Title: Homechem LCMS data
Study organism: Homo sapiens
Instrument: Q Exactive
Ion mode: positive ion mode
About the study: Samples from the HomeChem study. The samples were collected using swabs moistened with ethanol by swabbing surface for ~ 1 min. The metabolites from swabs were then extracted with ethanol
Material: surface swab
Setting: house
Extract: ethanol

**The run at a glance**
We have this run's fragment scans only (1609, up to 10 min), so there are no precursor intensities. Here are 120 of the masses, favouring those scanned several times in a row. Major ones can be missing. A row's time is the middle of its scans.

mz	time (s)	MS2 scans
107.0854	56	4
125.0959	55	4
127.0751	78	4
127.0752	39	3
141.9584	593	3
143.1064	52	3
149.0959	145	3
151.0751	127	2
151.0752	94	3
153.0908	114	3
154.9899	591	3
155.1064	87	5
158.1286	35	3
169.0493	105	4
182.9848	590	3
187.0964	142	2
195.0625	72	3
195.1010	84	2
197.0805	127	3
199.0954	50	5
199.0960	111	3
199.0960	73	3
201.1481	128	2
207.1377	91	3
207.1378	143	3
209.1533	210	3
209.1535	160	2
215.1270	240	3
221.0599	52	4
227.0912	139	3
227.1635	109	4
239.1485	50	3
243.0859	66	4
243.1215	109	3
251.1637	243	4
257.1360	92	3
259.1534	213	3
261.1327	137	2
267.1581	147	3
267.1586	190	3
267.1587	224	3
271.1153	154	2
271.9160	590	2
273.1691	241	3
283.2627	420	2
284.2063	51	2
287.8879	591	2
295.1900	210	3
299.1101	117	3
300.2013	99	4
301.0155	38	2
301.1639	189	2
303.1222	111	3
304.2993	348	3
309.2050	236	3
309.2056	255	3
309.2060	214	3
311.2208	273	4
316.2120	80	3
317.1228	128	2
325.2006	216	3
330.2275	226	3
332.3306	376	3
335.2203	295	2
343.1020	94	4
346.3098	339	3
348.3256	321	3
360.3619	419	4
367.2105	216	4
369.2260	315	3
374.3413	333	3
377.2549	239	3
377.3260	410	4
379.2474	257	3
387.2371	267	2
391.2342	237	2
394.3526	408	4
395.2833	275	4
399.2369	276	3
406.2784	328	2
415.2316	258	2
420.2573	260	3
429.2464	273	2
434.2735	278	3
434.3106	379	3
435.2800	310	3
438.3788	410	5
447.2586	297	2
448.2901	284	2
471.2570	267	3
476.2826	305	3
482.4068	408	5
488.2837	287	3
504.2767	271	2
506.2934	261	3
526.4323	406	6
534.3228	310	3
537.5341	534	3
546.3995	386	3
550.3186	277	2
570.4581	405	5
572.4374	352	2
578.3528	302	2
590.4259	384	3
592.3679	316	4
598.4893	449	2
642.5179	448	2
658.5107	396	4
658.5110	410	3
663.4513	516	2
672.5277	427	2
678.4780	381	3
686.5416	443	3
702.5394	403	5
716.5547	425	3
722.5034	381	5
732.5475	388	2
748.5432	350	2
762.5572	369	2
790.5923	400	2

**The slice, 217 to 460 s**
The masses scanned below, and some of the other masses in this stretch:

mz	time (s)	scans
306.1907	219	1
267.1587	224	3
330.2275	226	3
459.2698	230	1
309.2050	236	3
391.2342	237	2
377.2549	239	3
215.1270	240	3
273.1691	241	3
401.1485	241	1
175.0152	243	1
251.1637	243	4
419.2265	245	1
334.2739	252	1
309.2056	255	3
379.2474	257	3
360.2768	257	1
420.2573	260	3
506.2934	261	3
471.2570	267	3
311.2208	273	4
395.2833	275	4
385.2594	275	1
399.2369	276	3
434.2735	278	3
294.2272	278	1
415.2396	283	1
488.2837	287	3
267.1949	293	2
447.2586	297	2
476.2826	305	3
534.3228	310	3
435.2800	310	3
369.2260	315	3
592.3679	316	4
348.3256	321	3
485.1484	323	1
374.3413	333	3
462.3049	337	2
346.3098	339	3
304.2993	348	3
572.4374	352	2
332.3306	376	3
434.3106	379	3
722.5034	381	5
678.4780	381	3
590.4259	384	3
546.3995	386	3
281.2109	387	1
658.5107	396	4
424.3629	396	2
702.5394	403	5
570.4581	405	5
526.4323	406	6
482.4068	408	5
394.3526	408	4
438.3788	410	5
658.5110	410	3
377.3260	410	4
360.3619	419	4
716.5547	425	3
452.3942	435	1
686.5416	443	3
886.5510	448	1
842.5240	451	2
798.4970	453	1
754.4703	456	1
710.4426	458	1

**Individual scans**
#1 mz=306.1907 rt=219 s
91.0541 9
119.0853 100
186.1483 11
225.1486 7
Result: Ion formula probably C14H28NO6+. This ion alone may not settle the call.
Annotated peaks:
m/z 91.0541 C7H7+
m/z 119.0853 C9H11+
m/z 186.1483 C10H20NO2+
m/z 225.1486 C13H21O3+

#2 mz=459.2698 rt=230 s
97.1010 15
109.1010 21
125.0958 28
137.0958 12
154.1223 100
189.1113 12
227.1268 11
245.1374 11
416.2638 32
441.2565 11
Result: Ion C22H39N2O8+, likely [M+H]+ of C22H38N2O8; structure open.
Annotated peaks:
m/z 97.1010 C7H13+
m/z 109.1010 C8H13+
m/z 137.0958 C9H13O+
m/z 154.1223 C9H16NO+
m/z 189.1113 C9H17O4+
m/z 227.1268 C12H19O4+
m/z 245.1374 C12H21O5+
m/z 416.2638 C21H38NO7+ loss of HNCO

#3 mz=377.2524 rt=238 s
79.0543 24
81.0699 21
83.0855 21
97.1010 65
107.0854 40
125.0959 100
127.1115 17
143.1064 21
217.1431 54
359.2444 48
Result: Formula only (level 4): C19H36O7, [M+H]+.
Annotated peaks:
m/z 79.0543 C6H7+
m/z 81.0699 C6H9+
m/z 83.0855 C6H11+
m/z 97.1010 C7H13+
m/z 107.0854 C8H11+
m/z 127.1115 C8H15O+
m/z 143.1064 C8H15O2+
m/z 217.1431 C11H21O4+

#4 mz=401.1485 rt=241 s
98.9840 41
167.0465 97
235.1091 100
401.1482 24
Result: Tentatively CC1(C)COP(=O)(OCC(C)(C)COP2(=O)OCC(C)(C)CO2)OC1 or a related isomer (C15H30O8P2, [M+H]+).
Ranked candidates for C15H30O8P2 [M+H]+:
CC1(C)COP(=O)(OCC(C)(C)COP2(=O)OCC(C)(C)CO2)OC1 (0.37)
CC1(C)COP(=O)(OCCCCCOP2(=O)OCC(C)(C)CO2)OC1 (in silico) (0.05)
none of these (0.58)
Annotated peaks:
m/z 98.9840 H4O4P+
m/z 167.0465 C5H12O4P+
m/z 235.1091 C10H20O4P+
m/z 401.1482 C15H31O8P2+ (precursor)

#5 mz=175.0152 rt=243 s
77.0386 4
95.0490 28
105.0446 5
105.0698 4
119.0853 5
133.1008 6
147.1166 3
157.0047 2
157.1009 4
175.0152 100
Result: Tentatively Phenylphosphoric acid, O=P(O)(O)Oc1ccccc1 (C6H7O4P, [M+H]+). This spectrum alone may not be enough to confirm it.
Ranked candidates for C6H7O4P [M+H]+:
Phenylphosphoric acid, O=P(O)(O)Oc1ccccc1 (0.60)
none of these (0.40)
Annotated peaks:
m/z 77.0386 C6H5+ loss of H3PO4
m/z 95.0490 C6H7O+ loss of HPO3
m/z 157.0047 C6H6O3P+ loss of H2O
m/z 175.0152 C6H8O4P+ (precursor)

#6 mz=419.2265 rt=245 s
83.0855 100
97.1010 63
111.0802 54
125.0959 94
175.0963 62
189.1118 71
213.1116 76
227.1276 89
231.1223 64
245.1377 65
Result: Ion formula probably C20H35O9+. This ion alone may not settle the call.
Annotated peaks:
m/z 83.0855 C6H11+
m/z 97.1010 C7H13+
m/z 111.0802 C7H11O+
m/z 175.0963 C8H15O4+
m/z 189.1118 C9H17O4+
m/z 213.1116 C11H17O4+
m/z 227.1276 C12H19O4+
m/z 231.1223 C11H19O5+
m/z 245.1377 C12H21O5+

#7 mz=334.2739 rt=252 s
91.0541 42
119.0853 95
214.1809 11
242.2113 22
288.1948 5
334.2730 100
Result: Ion C21H36NO2+, likely [M]+ of C21H36NO2; structure open.
Ranked candidates for C21H36NO2 [M]+:
C[N+](C)(CCCCCCCCCCCC(=O)O)Cc1ccccc1 (in silico) (0.12)
CCc1ccc(C[N+](C)(C)CCCCCCCCCC(=O)O)cc1 (in silico) (0.04)
none of these (0.84)
Annotated peaks:
m/z 91.0541 C7H7+
m/z 119.0853 C9H11+
m/z 214.1809 C12H24NO2+
m/z 242.2113 C14H28NO2+ loss of C7H8
m/z 334.2730 C21H36NO2+ (precursor)

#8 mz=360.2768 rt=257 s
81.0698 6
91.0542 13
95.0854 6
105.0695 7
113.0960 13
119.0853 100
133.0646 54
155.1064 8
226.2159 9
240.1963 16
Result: By mass alone: 155.1064 C9H15O2+, 119.0853 C9H11+, 113.0960 C7H13O+, 105.0695 C8H9+, 95.0854 C7H11+, 91.0542 C7H7+, 81.0698 C6H9+.

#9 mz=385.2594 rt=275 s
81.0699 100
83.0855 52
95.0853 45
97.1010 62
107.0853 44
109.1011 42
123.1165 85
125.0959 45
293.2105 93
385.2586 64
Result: Ion formula probably C21H37O6+.
Annotated peaks:
m/z 81.0699 C6H9+
m/z 83.0855 C6H11+
m/z 95.0853 C7H11+
m/z 97.1010 C7H13+
m/z 107.0853 C8H11+
m/z 109.1011 C8H13+
m/z 123.1165 C9H15+
m/z 293.2105 C18H29O3+ loss of C3H8O3
m/z 385.2586 C21H37O6+ (precursor)

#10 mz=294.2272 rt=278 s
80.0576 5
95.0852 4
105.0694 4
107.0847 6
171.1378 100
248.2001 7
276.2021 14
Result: No confident match or formula.

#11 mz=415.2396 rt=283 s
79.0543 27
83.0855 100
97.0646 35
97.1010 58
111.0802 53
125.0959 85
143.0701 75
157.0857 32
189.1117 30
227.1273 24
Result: Ranked ion formulas (unconfirmed): C15H35N4O9+, score 0.15. By mass alone: 157.0857 C8H13O3+, 143.0701 C7H11O3+, 111.0802 C7H11O+, 97.1010 C7H13+, 97.0646 C6H9O+, 83.0855 C6H11+, 79.0543 C6H7+.

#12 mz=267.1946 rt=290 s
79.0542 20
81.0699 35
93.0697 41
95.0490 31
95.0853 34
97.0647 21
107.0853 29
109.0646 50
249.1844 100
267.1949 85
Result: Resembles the [M+H]+ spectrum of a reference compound (CC1=C(CCC(C)CC(=O)O)C2(C)CCCC(C)(C)C2C(=O)C1, m/z 321.2424); the precursor differs by -C4H6. Likely C16H26O3, observed as [M+H]+. The formula is firmer than the structure.
Annotated peaks:
m/z 79.0542 C6H7+
m/z 81.0699 C6H9+
m/z 93.0697 C7H9+
m/z 95.0490 C6H7O+
m/z 95.0853 C7H11+
m/z 97.0647 C6H9O+
m/z 107.0853 C8H11+
m/z 109.0646 C7H9O+
m/z 249.1844 C16H25O2+ loss of H2O
m/z 267.1949 C16H27O3+ (precursor)

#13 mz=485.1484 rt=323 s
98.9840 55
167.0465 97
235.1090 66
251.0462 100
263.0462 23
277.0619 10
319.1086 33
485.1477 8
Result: Ion formula probably C22H31O8P2+.
Ranked candidates for C22H30O8P2 [M+H]+:
CC1(C)COP(=O)(OCC(C)(C)COP(=O)(Oc2ccccc2)Oc2ccccc2)OC1 (in silico) (0.19)
none of these (0.81)
Annotated peaks:
m/z 98.9840 H4O4P+
m/z 167.0465 C5H12O4P+
m/z 235.1090 C10H20O4P+
m/z 251.0462 C12H12O4P+
m/z 263.0462 C13H12O4P+
m/z 277.0619 C14H14O4P+
m/z 319.1086 C17H20O4P+
m/z 485.1477 C22H31O8P2+ (precursor)

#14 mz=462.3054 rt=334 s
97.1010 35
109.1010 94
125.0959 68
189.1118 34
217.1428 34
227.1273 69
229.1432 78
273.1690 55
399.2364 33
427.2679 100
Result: Ion C23H44NO8+, likely [M+NH4]+ of C23H40O8; structure open.
Annotated peaks:
m/z 97.1010 C7H13+
m/z 109.1010 C8H13+
m/z 189.1118 C9H17O4+
m/z 217.1428 C11H21O4+
m/z 227.1273 C12H19O4+
m/z 229.1432 C12H21O4+
m/z 273.1690 C14H25O5+
m/z 399.2364 C21H35O7+
m/z 427.2679 C23H39O7+ loss of H2O + NH3

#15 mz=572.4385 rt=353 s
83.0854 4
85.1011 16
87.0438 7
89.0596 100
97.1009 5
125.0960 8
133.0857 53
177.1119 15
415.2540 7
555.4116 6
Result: Ion C28H62NO10+, likely [M+NH4]+ of C28H58O10; structure open. Likely class: Organooxygen compounds.
Ranked candidates for C28H58O10 [M+NH4]+:
CCCCCCCCCCOCCOCCOCCOCCOCCOCCOCCOCCOCCO (0.46)
CC(C)CCCCCCCOCCOCCOCCOCCOCCOCCOCCOCCOCCO (0.05)
none of these (0.49)
Annotated peaks:
m/z 83.0854 C6H11+
m/z 85.1011 C6H13+
m/z 87.0438 C4H7O2+
m/z 89.0596 C4H9O2+
m/z 97.1009 C7H13+
m/z 133.0857 C6H13O3+
m/z 177.1119 C8H17O4+
m/z 415.2540 C18H39O10+
m/z 555.4116 C28H59O10+ loss of NH3

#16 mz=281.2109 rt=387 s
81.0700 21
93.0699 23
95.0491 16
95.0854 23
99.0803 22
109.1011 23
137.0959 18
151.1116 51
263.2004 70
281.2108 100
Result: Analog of FA 18:3;O; mass difference -14.0157, -CH2. That gives C17H28O3 ([M+H]+). The formula is firmer than the structure.
Annotated peaks:
m/z 81.0700 C6H9+
m/z 93.0699 C7H9+
m/z 95.0491 C6H7O+
m/z 95.0854 C7H11+
m/z 99.0803 C6H11O+
m/z 109.1011 C8H13+
m/z 137.0959 C9H13O+
m/z 151.1116 C10H15O+
m/z 263.2004 C17H27O2+ loss of H2O
m/z 281.2108 C17H29O3+ (precursor)

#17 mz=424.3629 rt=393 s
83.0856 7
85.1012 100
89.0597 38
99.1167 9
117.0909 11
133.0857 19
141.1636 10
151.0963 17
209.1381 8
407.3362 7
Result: Ion C22H50NO6+, likely [M+NH4]+ of C22H46O6; structure open. Likely class: Organooxygen compounds.
Ranked candidates for C22H46O6 [M+NH4]+:
CCCCCCCCCCOCC(C)OCC(C)OCCOCCOCCO (in silico) (0.17)
none of these (0.83)
Annotated peaks:
m/z 83.0856 C6H11+
m/z 85.1012 C6H13+
m/z 99.1167 C7H15+
m/z 117.0909 C6H13O2+
m/z 141.1636 C10H21+
m/z 151.0963 C6H15O4+
m/z 209.1381 C9H21O5+
m/z 407.3362 C22H47O6+ loss of NH3

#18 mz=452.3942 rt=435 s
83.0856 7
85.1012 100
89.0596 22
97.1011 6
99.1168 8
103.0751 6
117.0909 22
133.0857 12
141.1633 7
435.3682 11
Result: Ion C24H54NO6+, likely [M+NH4]+ of C24H50O6; structure open. Likely class: Organooxygen compounds.
Ranked candidates for C24H50O6 [M+NH4]+:
CCCCCCCCCCOCC(C)OCC(C)OCC(C)OCC(C)OCCO (in silico) (0.07)
CCCCCCCCCCOCC(C)OCC(C)OCC(C)OCCOCCOC (in silico) (0.07)
none of these (0.86)
Annotated peaks:
m/z 83.0856 C6H11+
m/z 85.1012 C6H13+
m/z 97.1011 C7H13+
m/z 99.1168 C7H15+
m/z 103.0751 C5H11O2+
m/z 117.0909 C6H13O2+
m/z 141.1633 C10H21+
m/z 435.3682 C24H51O6+ loss of NH3

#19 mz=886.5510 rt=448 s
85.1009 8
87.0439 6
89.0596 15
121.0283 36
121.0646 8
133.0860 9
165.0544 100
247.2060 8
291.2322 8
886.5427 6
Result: By mass alone: 133.0860 C6H13O3+, 121.0646 C8H9O+, 89.0596 C4H9O2+, 87.0439 C4H7O2+, 85.1009 C6H13+.

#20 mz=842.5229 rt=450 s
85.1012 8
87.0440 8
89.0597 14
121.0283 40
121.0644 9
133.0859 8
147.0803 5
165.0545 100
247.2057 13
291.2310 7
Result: By mass alone: 133.0859 C6H13O3+, 89.0597 C4H9O2+, 87.0440 C4H7O2+, 85.1012 C6H13+.

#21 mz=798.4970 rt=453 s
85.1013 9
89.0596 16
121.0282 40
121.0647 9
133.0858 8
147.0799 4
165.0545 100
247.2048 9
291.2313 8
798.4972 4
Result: By mass alone: 133.0858 C6H13O3+, 121.0647 C8H9O+, 89.0596 C4H9O2+, 85.1013 C6H13+. Often a marker: 89.0596 (polyethylene glycol unit); isomers are possible.

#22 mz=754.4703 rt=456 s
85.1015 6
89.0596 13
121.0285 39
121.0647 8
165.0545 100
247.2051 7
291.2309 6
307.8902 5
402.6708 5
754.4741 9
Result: Ion formula probably C38H69NNaO12+. This ion alone may not settle the call.
Annotated peaks:
m/z 85.1015 C6H13+
m/z 89.0596 C4H9O2+
m/z 121.0285 C7H5O2+
m/z 121.0647 C8H9O+
m/z 165.0545 C9H9O3+
m/z 247.2051 C17H27O+
m/z 291.2309 C19H31O2+
m/z 754.4741 C38H69NNaO12+ (precursor)

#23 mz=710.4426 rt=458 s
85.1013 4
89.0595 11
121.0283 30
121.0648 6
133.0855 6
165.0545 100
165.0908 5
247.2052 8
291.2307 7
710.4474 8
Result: By mass alone: 121.0648 C8H9O+, 89.0595 C4H9O2+.

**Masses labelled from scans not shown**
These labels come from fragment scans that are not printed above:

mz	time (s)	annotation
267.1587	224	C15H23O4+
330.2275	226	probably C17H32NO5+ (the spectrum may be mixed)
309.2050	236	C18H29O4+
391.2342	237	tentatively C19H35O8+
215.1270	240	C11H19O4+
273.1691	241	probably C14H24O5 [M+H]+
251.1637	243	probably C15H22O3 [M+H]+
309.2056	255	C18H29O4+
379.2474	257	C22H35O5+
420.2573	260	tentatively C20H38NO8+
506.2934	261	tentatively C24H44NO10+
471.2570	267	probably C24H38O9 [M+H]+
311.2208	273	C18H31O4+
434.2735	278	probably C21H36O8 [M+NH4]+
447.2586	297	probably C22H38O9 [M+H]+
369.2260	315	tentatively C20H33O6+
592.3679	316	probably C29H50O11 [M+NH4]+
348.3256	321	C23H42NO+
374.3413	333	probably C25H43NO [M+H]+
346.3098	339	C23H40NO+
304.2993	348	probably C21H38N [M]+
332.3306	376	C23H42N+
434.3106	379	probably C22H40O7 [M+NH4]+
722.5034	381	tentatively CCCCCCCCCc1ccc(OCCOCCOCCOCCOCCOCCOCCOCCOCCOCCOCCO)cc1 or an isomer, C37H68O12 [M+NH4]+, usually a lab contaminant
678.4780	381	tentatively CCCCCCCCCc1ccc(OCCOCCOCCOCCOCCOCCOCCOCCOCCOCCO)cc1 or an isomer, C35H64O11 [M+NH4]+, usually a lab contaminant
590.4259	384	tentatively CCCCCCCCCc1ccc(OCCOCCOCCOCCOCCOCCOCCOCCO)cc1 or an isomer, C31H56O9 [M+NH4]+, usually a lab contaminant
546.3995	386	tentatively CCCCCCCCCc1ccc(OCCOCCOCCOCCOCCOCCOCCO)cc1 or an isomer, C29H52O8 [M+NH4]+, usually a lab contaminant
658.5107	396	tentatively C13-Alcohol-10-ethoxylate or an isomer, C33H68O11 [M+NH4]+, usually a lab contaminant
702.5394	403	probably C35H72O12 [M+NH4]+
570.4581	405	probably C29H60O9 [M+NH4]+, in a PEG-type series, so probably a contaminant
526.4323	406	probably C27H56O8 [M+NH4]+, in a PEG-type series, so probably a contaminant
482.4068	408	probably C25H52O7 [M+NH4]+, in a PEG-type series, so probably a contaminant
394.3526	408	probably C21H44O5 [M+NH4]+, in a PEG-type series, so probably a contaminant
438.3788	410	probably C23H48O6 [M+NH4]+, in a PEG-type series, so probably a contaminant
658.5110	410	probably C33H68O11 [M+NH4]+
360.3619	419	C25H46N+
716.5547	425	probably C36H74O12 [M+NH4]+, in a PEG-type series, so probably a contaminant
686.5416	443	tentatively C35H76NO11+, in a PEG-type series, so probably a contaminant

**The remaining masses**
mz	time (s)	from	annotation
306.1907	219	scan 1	tentatively C14H28NO6+
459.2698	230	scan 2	probably C22H38N2O8 [M+H]+
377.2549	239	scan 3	probably C19H36O7 [M+H]+
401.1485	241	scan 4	tentatively CC1(C)COP(=O)(OCC(C)(C)COP2(=O)OCC(C)(C)CO2)OC1 or an isomer, C15H30O8P2 [M+H]+, usually a lab contaminant
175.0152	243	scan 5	tentatively Phenylphosphoric acid, C6H7O4P [M+H]+
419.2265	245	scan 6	tentatively C20H35O9+
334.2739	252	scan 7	probably C21H36NO2 [M]+
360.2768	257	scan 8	not assigned
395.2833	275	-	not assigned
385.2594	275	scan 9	tentatively C21H37O6+
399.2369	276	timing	probably [M+H-H2O]+ of the molecule that gives 434.2735 (C21H36O8)
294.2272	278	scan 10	not assigned
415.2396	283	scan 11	not assigned
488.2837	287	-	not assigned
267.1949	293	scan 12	probably C16H26O3 [M+H]+
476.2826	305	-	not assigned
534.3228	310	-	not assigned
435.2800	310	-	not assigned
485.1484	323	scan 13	tentatively C22H31O8P2+
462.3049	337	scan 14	probably C23H40O8 [M+NH4]+
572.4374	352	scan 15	probably C28H58O10 [M+NH4]+, in a PEG-type series, so probably a contaminant
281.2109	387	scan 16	probably C17H28O3 [M+H]+
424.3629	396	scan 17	probably C22H46O6 [M+NH4]+, in a PEG-type series, so probably a contaminant
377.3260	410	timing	probably [M+H]+ of the molecule that gives 394.3526 (C21H44O5), in a PEG-type series, so probably a contaminant
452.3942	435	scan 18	probably C24H50O6 [M+NH4]+, in a PEG-type series, so probably a contaminant
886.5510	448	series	probably a PEG-type polymer or detergent, in a series with steps of C2H4O
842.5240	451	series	probably a PEG-type polymer or detergent, in a series with steps of C2H4O
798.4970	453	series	probably a PEG-type polymer or detergent, in a series with steps of C2H4O
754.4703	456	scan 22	tentatively C38H69NNaO12+, in a PEG-type series, so probably a contaminant
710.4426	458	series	probably a PEG-type polymer or detergent, in a series with steps of C2H4O

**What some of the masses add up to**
- At 278 s, 2 masses probably come from one molecule, C21H36O8: 434.2735 [M+NH4]+ and 399.2369 [M+H-H2O]+.
- At 408 s, 2 masses probably come from one molecule, C21H44O5, in a PEG-type series, so probably a contaminant: 394.3526 [M+NH4]+ and 377.3260 [M+H]+.